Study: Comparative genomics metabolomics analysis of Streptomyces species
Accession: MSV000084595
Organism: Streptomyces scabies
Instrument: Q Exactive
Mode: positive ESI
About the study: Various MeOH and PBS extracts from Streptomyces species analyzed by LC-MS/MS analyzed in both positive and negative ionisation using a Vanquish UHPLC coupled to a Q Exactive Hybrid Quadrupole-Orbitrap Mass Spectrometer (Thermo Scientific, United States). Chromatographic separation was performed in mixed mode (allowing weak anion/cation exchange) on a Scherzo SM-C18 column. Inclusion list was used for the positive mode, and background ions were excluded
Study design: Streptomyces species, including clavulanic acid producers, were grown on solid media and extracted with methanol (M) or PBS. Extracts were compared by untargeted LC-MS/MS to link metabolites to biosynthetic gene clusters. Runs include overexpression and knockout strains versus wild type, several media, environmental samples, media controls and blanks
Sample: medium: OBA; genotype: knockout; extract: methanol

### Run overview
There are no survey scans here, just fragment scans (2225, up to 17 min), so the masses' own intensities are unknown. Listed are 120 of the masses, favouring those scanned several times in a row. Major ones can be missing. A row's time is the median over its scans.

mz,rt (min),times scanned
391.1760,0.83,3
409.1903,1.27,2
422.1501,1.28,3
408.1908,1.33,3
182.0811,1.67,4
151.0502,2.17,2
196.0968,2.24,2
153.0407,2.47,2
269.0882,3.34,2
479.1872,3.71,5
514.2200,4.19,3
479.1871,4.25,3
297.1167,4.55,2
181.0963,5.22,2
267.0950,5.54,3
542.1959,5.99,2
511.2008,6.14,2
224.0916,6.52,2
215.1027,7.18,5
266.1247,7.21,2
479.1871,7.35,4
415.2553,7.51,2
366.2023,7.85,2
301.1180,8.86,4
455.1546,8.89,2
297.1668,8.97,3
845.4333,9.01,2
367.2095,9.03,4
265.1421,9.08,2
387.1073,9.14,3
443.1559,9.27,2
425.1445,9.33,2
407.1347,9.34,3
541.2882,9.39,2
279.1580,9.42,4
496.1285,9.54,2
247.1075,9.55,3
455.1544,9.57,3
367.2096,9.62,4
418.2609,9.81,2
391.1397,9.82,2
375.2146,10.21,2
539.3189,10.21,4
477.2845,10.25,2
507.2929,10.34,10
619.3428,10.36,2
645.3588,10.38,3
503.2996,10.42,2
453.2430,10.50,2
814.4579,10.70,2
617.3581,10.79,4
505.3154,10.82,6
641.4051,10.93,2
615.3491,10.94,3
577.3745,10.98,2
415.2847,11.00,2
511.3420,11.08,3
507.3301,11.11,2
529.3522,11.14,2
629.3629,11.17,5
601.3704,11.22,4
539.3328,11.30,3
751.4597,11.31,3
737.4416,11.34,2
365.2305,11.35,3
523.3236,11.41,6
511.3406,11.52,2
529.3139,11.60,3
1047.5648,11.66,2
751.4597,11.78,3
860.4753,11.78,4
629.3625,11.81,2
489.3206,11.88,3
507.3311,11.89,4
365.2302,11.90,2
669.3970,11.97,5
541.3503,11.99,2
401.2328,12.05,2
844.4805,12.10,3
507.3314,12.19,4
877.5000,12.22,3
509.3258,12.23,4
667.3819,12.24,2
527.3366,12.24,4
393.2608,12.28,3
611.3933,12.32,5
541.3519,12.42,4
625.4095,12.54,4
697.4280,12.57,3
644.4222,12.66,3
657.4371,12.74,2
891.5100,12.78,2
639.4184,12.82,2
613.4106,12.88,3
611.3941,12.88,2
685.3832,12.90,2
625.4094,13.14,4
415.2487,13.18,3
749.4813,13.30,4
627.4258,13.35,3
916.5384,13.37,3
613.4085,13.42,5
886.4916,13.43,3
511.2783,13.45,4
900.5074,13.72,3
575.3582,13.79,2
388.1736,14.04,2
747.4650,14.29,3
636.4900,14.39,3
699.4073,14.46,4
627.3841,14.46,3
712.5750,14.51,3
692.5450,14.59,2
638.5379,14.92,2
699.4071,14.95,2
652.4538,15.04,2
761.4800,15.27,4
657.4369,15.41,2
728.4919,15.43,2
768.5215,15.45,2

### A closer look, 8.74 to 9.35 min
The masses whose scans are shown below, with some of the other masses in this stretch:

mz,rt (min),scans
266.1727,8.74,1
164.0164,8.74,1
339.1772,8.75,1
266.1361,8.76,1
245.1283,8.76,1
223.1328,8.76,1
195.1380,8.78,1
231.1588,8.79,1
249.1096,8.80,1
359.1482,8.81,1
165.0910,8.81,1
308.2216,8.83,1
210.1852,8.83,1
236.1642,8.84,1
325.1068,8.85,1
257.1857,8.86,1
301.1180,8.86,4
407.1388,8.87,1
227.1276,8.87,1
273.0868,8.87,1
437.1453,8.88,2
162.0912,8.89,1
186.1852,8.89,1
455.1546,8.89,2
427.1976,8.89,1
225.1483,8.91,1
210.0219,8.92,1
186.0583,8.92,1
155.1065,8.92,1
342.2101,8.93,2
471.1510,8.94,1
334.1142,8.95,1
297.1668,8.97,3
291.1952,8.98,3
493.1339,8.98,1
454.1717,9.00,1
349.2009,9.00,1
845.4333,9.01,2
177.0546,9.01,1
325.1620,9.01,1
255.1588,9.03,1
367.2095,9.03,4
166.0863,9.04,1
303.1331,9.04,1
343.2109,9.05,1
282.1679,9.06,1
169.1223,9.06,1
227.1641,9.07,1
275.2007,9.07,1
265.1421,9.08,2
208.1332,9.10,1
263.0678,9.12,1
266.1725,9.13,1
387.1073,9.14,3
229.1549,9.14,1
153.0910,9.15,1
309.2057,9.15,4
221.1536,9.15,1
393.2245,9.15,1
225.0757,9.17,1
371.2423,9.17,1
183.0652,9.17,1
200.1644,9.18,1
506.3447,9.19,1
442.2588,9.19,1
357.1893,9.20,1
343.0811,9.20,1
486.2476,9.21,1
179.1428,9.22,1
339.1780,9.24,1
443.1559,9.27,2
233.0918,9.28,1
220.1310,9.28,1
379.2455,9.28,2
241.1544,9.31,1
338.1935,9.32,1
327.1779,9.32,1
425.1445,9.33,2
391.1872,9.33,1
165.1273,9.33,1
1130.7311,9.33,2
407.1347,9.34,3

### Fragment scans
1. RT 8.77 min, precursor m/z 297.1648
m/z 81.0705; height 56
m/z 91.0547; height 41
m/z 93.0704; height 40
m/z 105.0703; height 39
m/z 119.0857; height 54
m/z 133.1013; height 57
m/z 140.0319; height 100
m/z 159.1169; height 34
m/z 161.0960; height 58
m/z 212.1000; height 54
Fragments with one fitting formula: 161.0960 C11H13O+, 159.1169 C12H15+, 133.1013 C10H13+, 119.0857 C9H11+, 105.0703 C8H9+, 93.0704 C7H9+, 91.0547 C7H7+, 81.0705 C6H9+. Commonly read as 91.0547 (benzyl or tropylium), though other structures fit.

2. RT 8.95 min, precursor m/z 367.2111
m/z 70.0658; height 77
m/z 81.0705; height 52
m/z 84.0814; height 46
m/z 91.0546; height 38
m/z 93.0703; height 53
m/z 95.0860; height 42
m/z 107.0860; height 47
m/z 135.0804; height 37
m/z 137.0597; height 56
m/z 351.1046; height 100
Fragments with one fitting formula: 135.0804 C9H11O+, 107.0860 C8H11+, 95.0860 C7H11+, 93.0703 C7H9+, 91.0546 C7H7+, 84.0814 C5H10N+, 81.0705 C6H9+. Commonly read as 91.0546 (benzyl or tropylium), 84.0814 (lysine or pipecolate immonium), though other structures fit.

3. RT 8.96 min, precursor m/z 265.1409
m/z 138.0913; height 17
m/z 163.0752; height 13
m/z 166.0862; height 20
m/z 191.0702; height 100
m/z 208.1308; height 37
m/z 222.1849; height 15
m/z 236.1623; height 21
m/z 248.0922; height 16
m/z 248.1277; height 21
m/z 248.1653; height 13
Unassigned.

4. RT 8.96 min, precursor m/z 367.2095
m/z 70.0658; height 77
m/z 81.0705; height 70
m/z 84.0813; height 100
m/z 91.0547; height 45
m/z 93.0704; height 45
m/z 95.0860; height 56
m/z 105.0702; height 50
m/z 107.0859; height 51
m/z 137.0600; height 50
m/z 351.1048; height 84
Fragments with one fitting formula: 137.0600 C8H9O2+, 107.0859 C8H11+, 105.0702 C8H9+, 95.0860 C7H11+, 93.0704 C7H9+, 91.0547 C7H7+, 84.0813 C5H10N+. Commonly read as 91.0547 (benzyl or tropylium), 84.0813 (lysine or pipecolate immonium), though other structures fit.

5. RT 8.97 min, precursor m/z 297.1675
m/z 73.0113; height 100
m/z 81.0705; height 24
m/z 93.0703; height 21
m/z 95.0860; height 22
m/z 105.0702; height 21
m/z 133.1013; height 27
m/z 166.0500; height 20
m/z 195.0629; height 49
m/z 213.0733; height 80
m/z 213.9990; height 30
Fragments with one fitting formula: 133.1013 C10H13+, 105.0702 C8H9+, 95.0860 C7H11+, 93.0703 C7H9+.

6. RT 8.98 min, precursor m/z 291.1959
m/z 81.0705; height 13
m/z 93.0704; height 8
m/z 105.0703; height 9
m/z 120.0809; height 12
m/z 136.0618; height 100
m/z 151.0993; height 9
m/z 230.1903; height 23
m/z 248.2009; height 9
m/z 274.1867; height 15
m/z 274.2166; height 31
Fragments with one fitting formula: 105.0703 C8H9+, 93.0704 C7H9+, 81.0705 C6H9+.

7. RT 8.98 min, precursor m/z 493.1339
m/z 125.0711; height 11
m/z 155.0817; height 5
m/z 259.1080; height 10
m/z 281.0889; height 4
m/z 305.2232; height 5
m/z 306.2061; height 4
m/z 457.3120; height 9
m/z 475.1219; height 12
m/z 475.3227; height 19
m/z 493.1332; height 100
Ion formula probably C22H22N4NaO8+. Another ion of the same compound would help confirm this. Confidence 0.68.
Peaks:
  125.0711 C6H9N2O+
  155.0817 C7H11N2O2+
  259.1080 C14H15N2O3+
  281.0889 C11H13N4O5+
  475.1219 C22H20N4NaO7+ loss of H2O
  493.1332 precursor

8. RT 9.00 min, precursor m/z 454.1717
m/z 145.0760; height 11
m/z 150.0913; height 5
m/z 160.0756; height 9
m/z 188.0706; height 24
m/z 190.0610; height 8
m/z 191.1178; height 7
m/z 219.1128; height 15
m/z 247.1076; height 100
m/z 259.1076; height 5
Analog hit: 3,4-Dihydroxyphenyl-thaxtomin A | CN1C(=O)C(O)(Cc2ccc(O)c(O)c2)N(C)C(=O)C1Cc1c[nH]c2cccc([N+](=O)[O-])c12 | [M+H]+ | delta -0.9840 | +HN -O. Likely C22H23N5O6, observed as [M+H]+. The scaffold is a hypothesis.
Peaks:
  150.0913 C9H12NO+
  160.0756 C10H10NO+
  188.0706 C11H10NO2+
  190.0610 C9H8N3O2+
  191.1178 C11H15N2O+
  219.1128 C12H15N2O2+
  247.1076 C13H15N2O3+
  259.1076 C14H15N2O3+

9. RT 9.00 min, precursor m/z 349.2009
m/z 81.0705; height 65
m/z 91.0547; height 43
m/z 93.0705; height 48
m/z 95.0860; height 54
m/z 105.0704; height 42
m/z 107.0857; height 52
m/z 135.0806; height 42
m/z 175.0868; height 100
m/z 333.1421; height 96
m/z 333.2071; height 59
Fragments with one fitting formula: 135.0806 C9H11O+, 107.0857 C8H11+, 105.0704 C8H9+, 95.0860 C7H11+, 93.0705 C7H9+, 91.0547 C7H7+. Commonly read as 91.0547 (benzyl or tropylium), though other structures fit.

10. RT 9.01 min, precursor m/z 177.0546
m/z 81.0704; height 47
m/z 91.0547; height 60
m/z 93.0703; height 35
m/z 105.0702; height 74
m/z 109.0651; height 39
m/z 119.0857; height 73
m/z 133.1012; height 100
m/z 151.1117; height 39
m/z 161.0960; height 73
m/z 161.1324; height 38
Ion formula C10H9O3+; adduct and structure open. Some main peaks are unassigned, so the spectrum may be mixed.

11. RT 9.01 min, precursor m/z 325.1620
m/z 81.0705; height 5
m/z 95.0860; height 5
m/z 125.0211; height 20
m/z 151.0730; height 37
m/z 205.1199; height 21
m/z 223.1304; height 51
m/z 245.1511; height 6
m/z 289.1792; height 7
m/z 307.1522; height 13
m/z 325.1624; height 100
C15H26NaO6+; most likely C15H26O6 as [M+Na]+. No structure assigned. Confidence 0.92.
Peaks:
  81.0705 C6H9+
  95.0860 C7H11+
  125.0211 C4H6NaO3+
  151.0730 C7H12NaO2+
  205.1199 C11H18NaO2+
  223.1304 C11H20NaO3+
  245.1511 C14H22NaO2+ loss of CH4O4
  307.1522 C15H24NaO5+ loss of H2O
  325.1624 precursor

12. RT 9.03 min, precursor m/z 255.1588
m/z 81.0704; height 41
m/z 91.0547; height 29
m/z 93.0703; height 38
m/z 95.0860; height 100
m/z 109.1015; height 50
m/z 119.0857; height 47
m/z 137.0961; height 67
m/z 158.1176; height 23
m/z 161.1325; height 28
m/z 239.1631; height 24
C14H23O4+; most likely C14H22O4 as [M+H]+. No structure assigned. Confidence 0.73.
Peaks:
  81.0704 C6H9+
  91.0547 C7H7+
  93.0703 C7H9+
  95.0860 C7H11+
  109.1015 C8H13+
  119.0857 C9H11+
  137.0961 C9H13O+
  161.1325 C12H17+ loss of C2H6O4

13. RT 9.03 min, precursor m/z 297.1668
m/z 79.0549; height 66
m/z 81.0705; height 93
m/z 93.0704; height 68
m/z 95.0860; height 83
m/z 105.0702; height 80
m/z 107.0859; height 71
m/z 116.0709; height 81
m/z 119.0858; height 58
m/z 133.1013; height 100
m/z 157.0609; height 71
Fragments with one fitting formula: 133.1013 C10H13+, 119.0858 C9H11+, 116.0709 C5H10NO2+, 107.0859 C8H11+, 105.0702 C8H9+, 95.0860 C7H11+, 93.0704 C7H9+.

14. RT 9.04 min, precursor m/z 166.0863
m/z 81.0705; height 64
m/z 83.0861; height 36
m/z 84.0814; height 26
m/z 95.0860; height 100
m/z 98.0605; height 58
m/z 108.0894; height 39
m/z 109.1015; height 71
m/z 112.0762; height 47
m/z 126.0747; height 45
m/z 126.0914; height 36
Ion formula C9H12NO2+; adduct and structure open. Confidence 0.91.
Peaks:
  81.0705 C6H9+ loss of C3H3NO2
  83.0861 C6H11+ loss of C3HNO2
  84.0814 C5H10N+ loss of C4H2O2
  95.0860 C7H11+ loss of C2HNO2
  98.0605 C5H8NO+ loss of C4H4O
  112.0762 C6H10NO+ loss of C3H2O

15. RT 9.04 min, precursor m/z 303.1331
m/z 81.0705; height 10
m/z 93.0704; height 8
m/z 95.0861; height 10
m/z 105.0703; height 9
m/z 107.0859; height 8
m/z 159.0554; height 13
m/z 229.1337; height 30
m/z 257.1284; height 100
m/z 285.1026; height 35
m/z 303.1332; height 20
Ion formula probably C16H19N2O4+. A better scan would help confirm this. Confidence 0.74.
Peaks:
  81.0705 C6H9+
  93.0704 C7H9+
  95.0861 C7H11+
  105.0703 C8H9+
  107.0859 C8H11+
  159.0554 C9H7N2O+
  229.1337 C14H17N2O+ loss of C2H2O3
  257.1284 C15H17N2O2+ loss of CH2O2
  303.1332 precursor

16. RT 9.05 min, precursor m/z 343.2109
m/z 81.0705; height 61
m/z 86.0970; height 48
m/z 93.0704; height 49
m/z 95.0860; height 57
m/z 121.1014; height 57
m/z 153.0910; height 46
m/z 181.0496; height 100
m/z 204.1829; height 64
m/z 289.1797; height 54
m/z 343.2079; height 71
Neutral losses: 3 H2O to 289.1797. Fragments with one fitting formula: 121.1014 C9H13+, 95.0860 C7H11+, 93.0704 C7H9+, 86.0970 C5H12N+. Commonly read as 86.0970 (leucine or isoleucine immonium), though other structures fit.

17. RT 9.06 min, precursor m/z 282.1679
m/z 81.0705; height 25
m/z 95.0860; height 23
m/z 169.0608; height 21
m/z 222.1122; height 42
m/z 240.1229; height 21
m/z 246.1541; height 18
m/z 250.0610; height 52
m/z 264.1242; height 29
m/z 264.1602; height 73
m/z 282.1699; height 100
Fragments with one fitting formula: 95.0860 C7H11+, 81.0705 C6H9+.

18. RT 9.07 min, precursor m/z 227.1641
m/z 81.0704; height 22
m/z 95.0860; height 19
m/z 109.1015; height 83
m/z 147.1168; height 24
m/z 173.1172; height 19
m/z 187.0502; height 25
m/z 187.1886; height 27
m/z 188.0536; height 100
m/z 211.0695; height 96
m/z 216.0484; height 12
C13H23O3+; most likely C13H22O3 as [M+H]+. No structure assigned. Some main peaks are unassigned, so the spectrum may be mixed.

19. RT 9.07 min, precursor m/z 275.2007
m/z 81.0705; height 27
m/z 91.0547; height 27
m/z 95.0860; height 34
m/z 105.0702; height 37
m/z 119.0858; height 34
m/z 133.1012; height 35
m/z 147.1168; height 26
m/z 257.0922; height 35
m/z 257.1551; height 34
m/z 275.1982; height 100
Fragments with one fitting formula: 147.1168 C11H15+, 133.1012 C10H13+, 119.0858 C9H11+, 105.0702 C8H9+, 95.0860 C7H11+, 91.0547 C7H7+, 81.0705 C6H9+. Commonly read as 91.0547 (benzyl or tropylium), though other structures fit.

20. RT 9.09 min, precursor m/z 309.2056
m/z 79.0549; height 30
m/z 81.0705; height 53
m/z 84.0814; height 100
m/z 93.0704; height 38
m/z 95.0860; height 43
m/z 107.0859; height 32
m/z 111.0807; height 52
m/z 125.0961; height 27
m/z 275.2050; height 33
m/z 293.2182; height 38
Fragments with one fitting formula: 125.0961 C8H13O+, 111.0807 C7H11O+, 107.0859 C8H11+, 95.0860 C7H11+, 93.0704 C7H9+, 84.0814 C5H10N+, 81.0705 C6H9+. Commonly read as 84.0814 (lysine or pipecolate immonium), though other structures fit.

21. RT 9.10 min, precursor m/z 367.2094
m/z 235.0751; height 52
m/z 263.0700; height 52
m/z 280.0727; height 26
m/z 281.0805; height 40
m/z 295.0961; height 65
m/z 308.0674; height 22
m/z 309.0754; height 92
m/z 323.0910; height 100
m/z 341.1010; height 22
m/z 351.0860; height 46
Unknown.

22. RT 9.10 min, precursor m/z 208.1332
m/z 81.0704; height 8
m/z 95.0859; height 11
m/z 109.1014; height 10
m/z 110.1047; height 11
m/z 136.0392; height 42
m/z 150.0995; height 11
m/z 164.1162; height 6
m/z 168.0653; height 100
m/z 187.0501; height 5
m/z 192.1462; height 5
Ion formula probably C12H18NO2+. Some main peaks are unassigned, so the spectrum may be mixed.

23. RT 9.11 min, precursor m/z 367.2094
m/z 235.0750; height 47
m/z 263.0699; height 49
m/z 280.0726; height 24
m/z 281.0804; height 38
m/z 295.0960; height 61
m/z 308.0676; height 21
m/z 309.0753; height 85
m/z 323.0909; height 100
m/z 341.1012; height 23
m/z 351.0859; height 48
Not annotated.

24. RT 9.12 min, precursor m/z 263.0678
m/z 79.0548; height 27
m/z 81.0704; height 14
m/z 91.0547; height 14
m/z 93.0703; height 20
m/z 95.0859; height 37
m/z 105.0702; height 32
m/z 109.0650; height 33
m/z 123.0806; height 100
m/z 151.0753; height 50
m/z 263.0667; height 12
Ion formula probably C10H16O6P+. Confidence 0.51.
Possible structures for C10H15O6P [M+H]+ (probability):
  COP1(=O)OCC2COC(=O)C2=C(C(C)C)O1 (13%)
  CCCC1=C2C(=O)OCC2COP(=O)(OC)O1 (3%)
  not listed (84%)
Peaks:
  79.0548 C6H7+
  81.0704 C6H9+
  91.0547 C7H7+
  93.0703 C7H9+
  95.0859 C7H11+
  105.0702 C8H9+
  109.0650 C7H9O+
  123.0806 C8H11O+
  151.0753 C9H11O2+
  263.0667 precursor

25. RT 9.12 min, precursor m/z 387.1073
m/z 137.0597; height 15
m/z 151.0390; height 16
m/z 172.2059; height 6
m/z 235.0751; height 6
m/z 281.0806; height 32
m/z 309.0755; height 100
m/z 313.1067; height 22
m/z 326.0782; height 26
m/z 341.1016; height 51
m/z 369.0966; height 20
C20H19O8+; most likely C20H18O8 as [M+H]+. No structure assigned. Confidence 0.95.
Peaks:
  137.0597 C8H9O2+
  151.0390 C8H7O3+
  235.0751 C16H11O2+
  281.0806 C17H13O4+
  309.0755 C18H13O5+ loss of C2H6O3
  313.1067 C18H17O5+ loss of C2H2O3
  326.0782 C18H14O6+•
  341.1016 C19H17O6+ loss of CH2O2
  369.0966 C20H17O7+ loss of H2O

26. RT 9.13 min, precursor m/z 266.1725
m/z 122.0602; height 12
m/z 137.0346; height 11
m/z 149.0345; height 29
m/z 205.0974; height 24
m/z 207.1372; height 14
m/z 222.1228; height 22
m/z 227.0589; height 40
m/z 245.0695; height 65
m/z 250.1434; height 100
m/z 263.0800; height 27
No annotation.

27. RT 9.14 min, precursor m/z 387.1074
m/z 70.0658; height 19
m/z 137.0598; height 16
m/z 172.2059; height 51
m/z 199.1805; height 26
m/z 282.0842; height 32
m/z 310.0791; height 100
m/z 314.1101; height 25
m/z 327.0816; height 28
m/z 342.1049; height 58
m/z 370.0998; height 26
Fragments with one fitting formula: 172.2059 C11H26N+, 137.0598 C8H9O2+.

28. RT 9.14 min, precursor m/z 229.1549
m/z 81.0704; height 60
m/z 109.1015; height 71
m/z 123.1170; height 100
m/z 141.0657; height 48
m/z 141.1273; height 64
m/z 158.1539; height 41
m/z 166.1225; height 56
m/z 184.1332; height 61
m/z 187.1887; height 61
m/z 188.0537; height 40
Neutral losses: CH3NO to 184.1332. Fragments with one fitting formula: 166.1225 C10H16NO+, 158.1539 C9H20NO+, 141.1273 C9H17O+, 141.0657 C6H9N2O2+, 123.1170 C9H15+, 109.1015 C8H13+, 81.0704 C6H9+. Formula candidates: C11H21N2O3+, score 0.32.

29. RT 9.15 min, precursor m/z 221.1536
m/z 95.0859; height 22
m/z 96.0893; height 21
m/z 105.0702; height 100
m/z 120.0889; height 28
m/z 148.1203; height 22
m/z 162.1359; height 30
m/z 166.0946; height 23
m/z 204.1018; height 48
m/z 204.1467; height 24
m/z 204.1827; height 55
Ion formula C14H21O2+; adduct and structure open. Some main peaks are unassigned, so the spectrum may be mixed.

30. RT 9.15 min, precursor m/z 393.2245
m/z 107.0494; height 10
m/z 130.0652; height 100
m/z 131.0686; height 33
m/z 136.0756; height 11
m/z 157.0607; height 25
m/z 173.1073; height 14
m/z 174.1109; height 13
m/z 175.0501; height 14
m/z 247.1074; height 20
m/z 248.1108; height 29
Ion formula C20H34NaO6+; adduct and structure open. Another ion of the same compound would help confirm this. Some main peaks are unassigned, so the spectrum may be mixed.

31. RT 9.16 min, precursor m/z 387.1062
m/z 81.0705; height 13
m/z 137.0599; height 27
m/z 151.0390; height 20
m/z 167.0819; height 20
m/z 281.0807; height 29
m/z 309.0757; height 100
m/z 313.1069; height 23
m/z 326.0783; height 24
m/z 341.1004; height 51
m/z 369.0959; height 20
C20H19O8+; most likely C20H18O8 as [M+H]+. No structure assigned. A better scan would help confirm this. Confidence 0.84.
Peaks:
  81.0705 C6H9+
  137.0599 C8H9O2+
  151.0390 C8H7O3+
  281.0807 C17H13O4+
  309.0757 C18H13O5+ loss of C2H6O3
  313.1069 C18H17O5+ loss of C2H2O3
  326.0783 C18H14O6+•

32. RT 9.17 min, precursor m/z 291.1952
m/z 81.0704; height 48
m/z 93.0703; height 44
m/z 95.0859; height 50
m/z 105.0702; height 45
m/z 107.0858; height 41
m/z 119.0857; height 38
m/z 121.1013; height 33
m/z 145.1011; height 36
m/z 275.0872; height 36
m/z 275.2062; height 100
Ion formula C18H27O3+; adduct and structure open. Confidence 1.00.
Peaks:
  81.0704 C6H9+
  93.0703 C7H9+
  95.0859 C7H11+
  105.0702 C8H9+
  107.0858 C8H11+
  119.0857 C9H11+
  121.1013 C9H13+
  145.1011 C11H13+

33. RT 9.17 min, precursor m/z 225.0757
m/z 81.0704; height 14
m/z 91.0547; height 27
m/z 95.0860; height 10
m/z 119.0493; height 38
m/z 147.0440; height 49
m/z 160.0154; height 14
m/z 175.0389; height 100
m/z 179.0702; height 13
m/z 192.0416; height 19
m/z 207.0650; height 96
Level 2: Sinapic acid | C11H12O5 | [M+H]+ | COc1cc(C=CC(=O)O)cc(OC)c1O. Compound class: Phenylpropanoids and polyketides > Cinnamic acids and derivatives.
Peaks:
  91.0547 C7H7+ benzyl/tropylium
  119.0493 C8H7O+
  147.0440 C9H7O2+ coumaroyl acylium
  175.0389 C10H7O3+
  179.0702 C10H11O3+ loss of CH2O2
  192.0416 C10H8O4+•
  207.0650 C11H11O4+ loss of H2O

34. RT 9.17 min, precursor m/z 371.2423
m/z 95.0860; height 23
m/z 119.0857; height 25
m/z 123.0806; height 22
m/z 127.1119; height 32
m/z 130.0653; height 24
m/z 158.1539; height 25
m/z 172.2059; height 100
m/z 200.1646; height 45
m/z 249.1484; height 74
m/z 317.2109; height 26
Neutral losses: 3 H2O to 317.2109. Fragments with one fitting formula: 172.2059 C11H26N+, 158.1539 C9H20NO+, 130.0653 C9H8N+, 127.1119 C8H15O+, 123.0806 C8H11O+, 119.0857 C9H11+, 95.0860 C7H11+. Commonly read as 130.0653 (indole methylene), though other structures fit.

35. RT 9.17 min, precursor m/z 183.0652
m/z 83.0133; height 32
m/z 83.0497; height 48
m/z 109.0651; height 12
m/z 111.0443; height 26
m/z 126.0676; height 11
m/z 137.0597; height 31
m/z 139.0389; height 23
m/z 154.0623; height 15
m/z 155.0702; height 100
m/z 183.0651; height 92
Ion formula C9H11O4+; adduct and structure open. Confidence 1.00.
Peaks:
  83.0133 C4H3O2+
  83.0497 C5H7O+
  109.0651 C7H9O+ loss of C2H2O3
  111.0443 C6H7O2+ loss of C3H4O2
  137.0597 C8H9O2+ loss of CH2O2
  139.0389 C7H7O3+ loss of C2H4O
  154.0623 C8H10O3+•
  155.0702 C8H11O3+ loss of CO
  183.0651 precursor

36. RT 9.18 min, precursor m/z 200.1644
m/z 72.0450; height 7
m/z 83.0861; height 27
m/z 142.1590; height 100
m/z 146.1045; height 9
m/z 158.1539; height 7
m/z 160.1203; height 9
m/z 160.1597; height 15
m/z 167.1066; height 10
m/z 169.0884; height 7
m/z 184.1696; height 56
C11H22NO2+; most likely C11H21NO2 as [M+H]+. No structure assigned. Confidence 0.86.
Peaks:
  72.0450 C3H6NO+
  83.0861 C6H11+
  142.1590 C9H20N+ loss of C2H2O2
  158.1539 C9H20NO+ loss of C2H2O

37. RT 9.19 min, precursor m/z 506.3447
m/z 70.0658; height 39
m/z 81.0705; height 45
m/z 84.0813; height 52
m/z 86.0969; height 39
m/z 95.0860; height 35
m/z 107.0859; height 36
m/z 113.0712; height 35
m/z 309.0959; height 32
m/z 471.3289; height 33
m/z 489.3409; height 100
Fragments with one fitting formula: 113.0712 C5H9N2O+, 107.0859 C8H11+, 95.0860 C7H11+, 86.0969 C5H12N+, 84.0813 C5H10N+. Commonly read as 86.0969 (leucine or isoleucine immonium), 84.0813 (lysine or pipecolate immonium), though other structures fit.

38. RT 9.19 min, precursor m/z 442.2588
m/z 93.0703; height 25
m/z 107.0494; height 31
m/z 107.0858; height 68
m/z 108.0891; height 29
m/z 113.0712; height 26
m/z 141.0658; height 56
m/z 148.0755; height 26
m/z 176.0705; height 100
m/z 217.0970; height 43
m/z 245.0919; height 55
Fragments with one fitting formula: 148.0755 C9H10NO+, 141.0658 C6H9N2O2+, 113.0712 C5H9N2O+, 107.0858 C8H11+, 107.0494 C7H7O+, 93.0703 C7H9+.

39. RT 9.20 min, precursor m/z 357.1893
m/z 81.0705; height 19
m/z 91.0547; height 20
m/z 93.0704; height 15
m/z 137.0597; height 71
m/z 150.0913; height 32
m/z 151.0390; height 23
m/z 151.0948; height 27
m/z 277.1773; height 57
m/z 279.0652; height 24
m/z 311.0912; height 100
Fragments with one fitting formula: 150.0913 C9H12NO+, 93.0704 C7H9+, 91.0547 C7H7+, 81.0705 C6H9+. Commonly read as 91.0547 (benzyl or tropylium), though other structures fit.

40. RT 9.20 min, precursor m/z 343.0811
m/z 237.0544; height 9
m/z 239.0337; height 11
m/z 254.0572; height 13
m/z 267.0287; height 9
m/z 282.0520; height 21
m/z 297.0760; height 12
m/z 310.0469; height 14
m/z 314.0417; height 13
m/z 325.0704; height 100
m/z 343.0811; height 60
C18H15O7+; most likely C18H14O7 as [M+H]+. No structure assigned. Confidence 0.97.
Peaks:
  237.0544 C15H9O3+
  254.0572 C15H10O4+•
  282.0520 C16H10O5+•
  297.0760 C17H13O5+ loss of CH2O2
  310.0469 C17H10O6+•
  314.0417 C16H10O7+•
  325.0704 C18H13O6+ loss of H2O
  343.0811 precursor

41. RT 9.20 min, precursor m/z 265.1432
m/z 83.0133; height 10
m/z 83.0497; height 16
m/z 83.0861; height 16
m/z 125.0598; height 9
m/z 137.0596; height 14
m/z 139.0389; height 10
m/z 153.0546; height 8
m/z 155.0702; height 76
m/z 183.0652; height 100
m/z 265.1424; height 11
Ion formula C15H21O4+; adduct and structure open. Confidence 1.00. Class: Pyrans.
Peaks:
  83.0133 C4H3O2+
  83.0497 C5H7O+
  83.0861 C6H11+
  125.0598 C7H9O2+
  137.0596 C8H9O2+
  139.0389 C7H7O3+
  153.0546 C8H9O3+
  155.0702 C8H11O3+
  183.0652 C9H11O4+ loss of C6H10
  265.1424 precursor

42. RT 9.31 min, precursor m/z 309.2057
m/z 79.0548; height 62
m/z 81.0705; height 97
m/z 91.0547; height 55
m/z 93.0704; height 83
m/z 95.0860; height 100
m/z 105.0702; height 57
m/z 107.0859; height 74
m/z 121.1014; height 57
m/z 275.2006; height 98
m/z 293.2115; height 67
Fragments with one fitting formula: 121.1014 C9H13+, 107.0859 C8H11+, 105.0702 C8H9+, 95.0860 C7H11+, 93.0704 C7H9+, 91.0547 C7H7+, 81.0705 C6H9+. Commonly read as 91.0547 (benzyl or tropylium), though other structures fit.

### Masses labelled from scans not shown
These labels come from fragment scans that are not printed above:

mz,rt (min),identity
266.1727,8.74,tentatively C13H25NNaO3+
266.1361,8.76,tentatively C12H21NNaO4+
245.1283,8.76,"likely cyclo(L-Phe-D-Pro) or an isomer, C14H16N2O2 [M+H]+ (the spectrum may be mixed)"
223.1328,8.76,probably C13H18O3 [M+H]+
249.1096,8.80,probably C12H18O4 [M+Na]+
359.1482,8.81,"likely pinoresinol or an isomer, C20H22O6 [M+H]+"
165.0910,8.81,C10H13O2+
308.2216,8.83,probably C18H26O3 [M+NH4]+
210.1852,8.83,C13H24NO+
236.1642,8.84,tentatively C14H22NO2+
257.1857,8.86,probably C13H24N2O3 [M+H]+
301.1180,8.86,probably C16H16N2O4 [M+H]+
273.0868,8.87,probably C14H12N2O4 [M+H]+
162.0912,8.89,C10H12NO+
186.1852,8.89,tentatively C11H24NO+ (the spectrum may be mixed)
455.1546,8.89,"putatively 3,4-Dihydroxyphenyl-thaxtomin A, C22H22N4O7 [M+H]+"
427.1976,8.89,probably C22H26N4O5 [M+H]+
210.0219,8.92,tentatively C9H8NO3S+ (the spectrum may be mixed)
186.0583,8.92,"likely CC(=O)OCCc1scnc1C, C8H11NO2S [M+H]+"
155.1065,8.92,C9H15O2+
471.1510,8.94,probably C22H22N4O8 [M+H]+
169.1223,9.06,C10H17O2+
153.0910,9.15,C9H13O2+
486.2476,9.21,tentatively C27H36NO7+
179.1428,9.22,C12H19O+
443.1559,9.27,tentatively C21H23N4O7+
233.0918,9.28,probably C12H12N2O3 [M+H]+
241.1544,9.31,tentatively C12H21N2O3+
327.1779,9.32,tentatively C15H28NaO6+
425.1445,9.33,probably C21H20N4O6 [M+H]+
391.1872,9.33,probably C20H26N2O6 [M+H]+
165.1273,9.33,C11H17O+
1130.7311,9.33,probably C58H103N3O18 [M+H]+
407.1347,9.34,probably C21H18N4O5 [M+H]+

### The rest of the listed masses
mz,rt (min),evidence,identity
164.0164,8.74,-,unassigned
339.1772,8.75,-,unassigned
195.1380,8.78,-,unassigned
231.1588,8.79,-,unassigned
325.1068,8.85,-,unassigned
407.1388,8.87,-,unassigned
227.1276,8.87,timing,probably [M+H]+ of the molecule that gives 249.1096 (C12H18O4)
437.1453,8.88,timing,"probably [M+H-H2O]+ of the molecule that gives 455.1546 (putatively 3,4-Dihydroxyphenyl-thaxtomin A)"
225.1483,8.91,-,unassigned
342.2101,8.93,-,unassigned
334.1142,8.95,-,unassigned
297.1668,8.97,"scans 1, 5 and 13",unassigned
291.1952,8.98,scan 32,C18H27O3+
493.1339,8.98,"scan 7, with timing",probably [M+Na]+ of the molecule that gives 471.1510 (C22H22N4O8)
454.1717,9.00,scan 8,probably C22H23N5O6 [M+H]+
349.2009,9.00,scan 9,unassigned
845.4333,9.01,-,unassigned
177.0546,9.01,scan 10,probably C10H9O3+ (the spectrum may be mixed)
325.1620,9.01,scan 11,probably C15H26O6 [M+Na]+
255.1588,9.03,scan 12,probably C14H22O4 [M+H]+
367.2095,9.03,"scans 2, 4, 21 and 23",unassigned
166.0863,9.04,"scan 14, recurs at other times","C9H12NO2+ (perhaps background, or a peak's tail)"
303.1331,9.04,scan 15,tentatively C16H19N2O4+
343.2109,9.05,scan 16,unassigned
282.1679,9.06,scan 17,unassigned
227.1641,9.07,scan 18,probably C13H22O3 [M+H]+ (the spectrum may be mixed)
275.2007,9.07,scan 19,unassigned
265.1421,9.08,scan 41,C15H21O4+
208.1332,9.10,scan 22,tentatively C12H18NO2+ (the spectrum may be mixed)
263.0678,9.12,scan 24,tentatively C10H16O6P+
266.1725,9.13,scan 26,unassigned
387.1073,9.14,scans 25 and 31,probably C20H18O8 [M+H]+
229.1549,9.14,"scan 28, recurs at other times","unassigned (perhaps background, or a peak's tail)"
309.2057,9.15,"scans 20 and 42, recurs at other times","unassigned (perhaps background, or a peak's tail)"
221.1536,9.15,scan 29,probably C14H21O2+ (the spectrum may be mixed)
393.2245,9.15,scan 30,probably C20H34NaO6+ (the spectrum may be mixed)
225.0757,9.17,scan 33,"putatively Sinapic acid, C11H12O5 [M+H]+"
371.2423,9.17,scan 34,unassigned
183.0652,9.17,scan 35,C9H11O4+
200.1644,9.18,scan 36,probably C11H21NO2 [M+H]+
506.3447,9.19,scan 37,unassigned
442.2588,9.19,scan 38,unassigned
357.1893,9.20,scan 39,unassigned
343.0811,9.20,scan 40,probably C18H14O7 [M+H]+
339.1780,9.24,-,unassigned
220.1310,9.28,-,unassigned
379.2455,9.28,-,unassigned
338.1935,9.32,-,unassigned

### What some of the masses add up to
- At 8.80 min, 2 masses probably come from one molecule, C12H18O4: 249.1096 [M+Na]+ and 227.1276 [M+H]+.
- At 8.89 min, 2 masses probably come from one molecule, putatively 3,4-Dihydroxyphenyl-thaxtomin A (C22H22N4O7): 455.1546 [M+H]+ and 437.1453 [M+H-H2O]+.
- At 8.94 min, 2 masses probably come from one molecule, C22H22N4O8: 471.1510 [M+H]+ and 493.1339 [M+Na]+.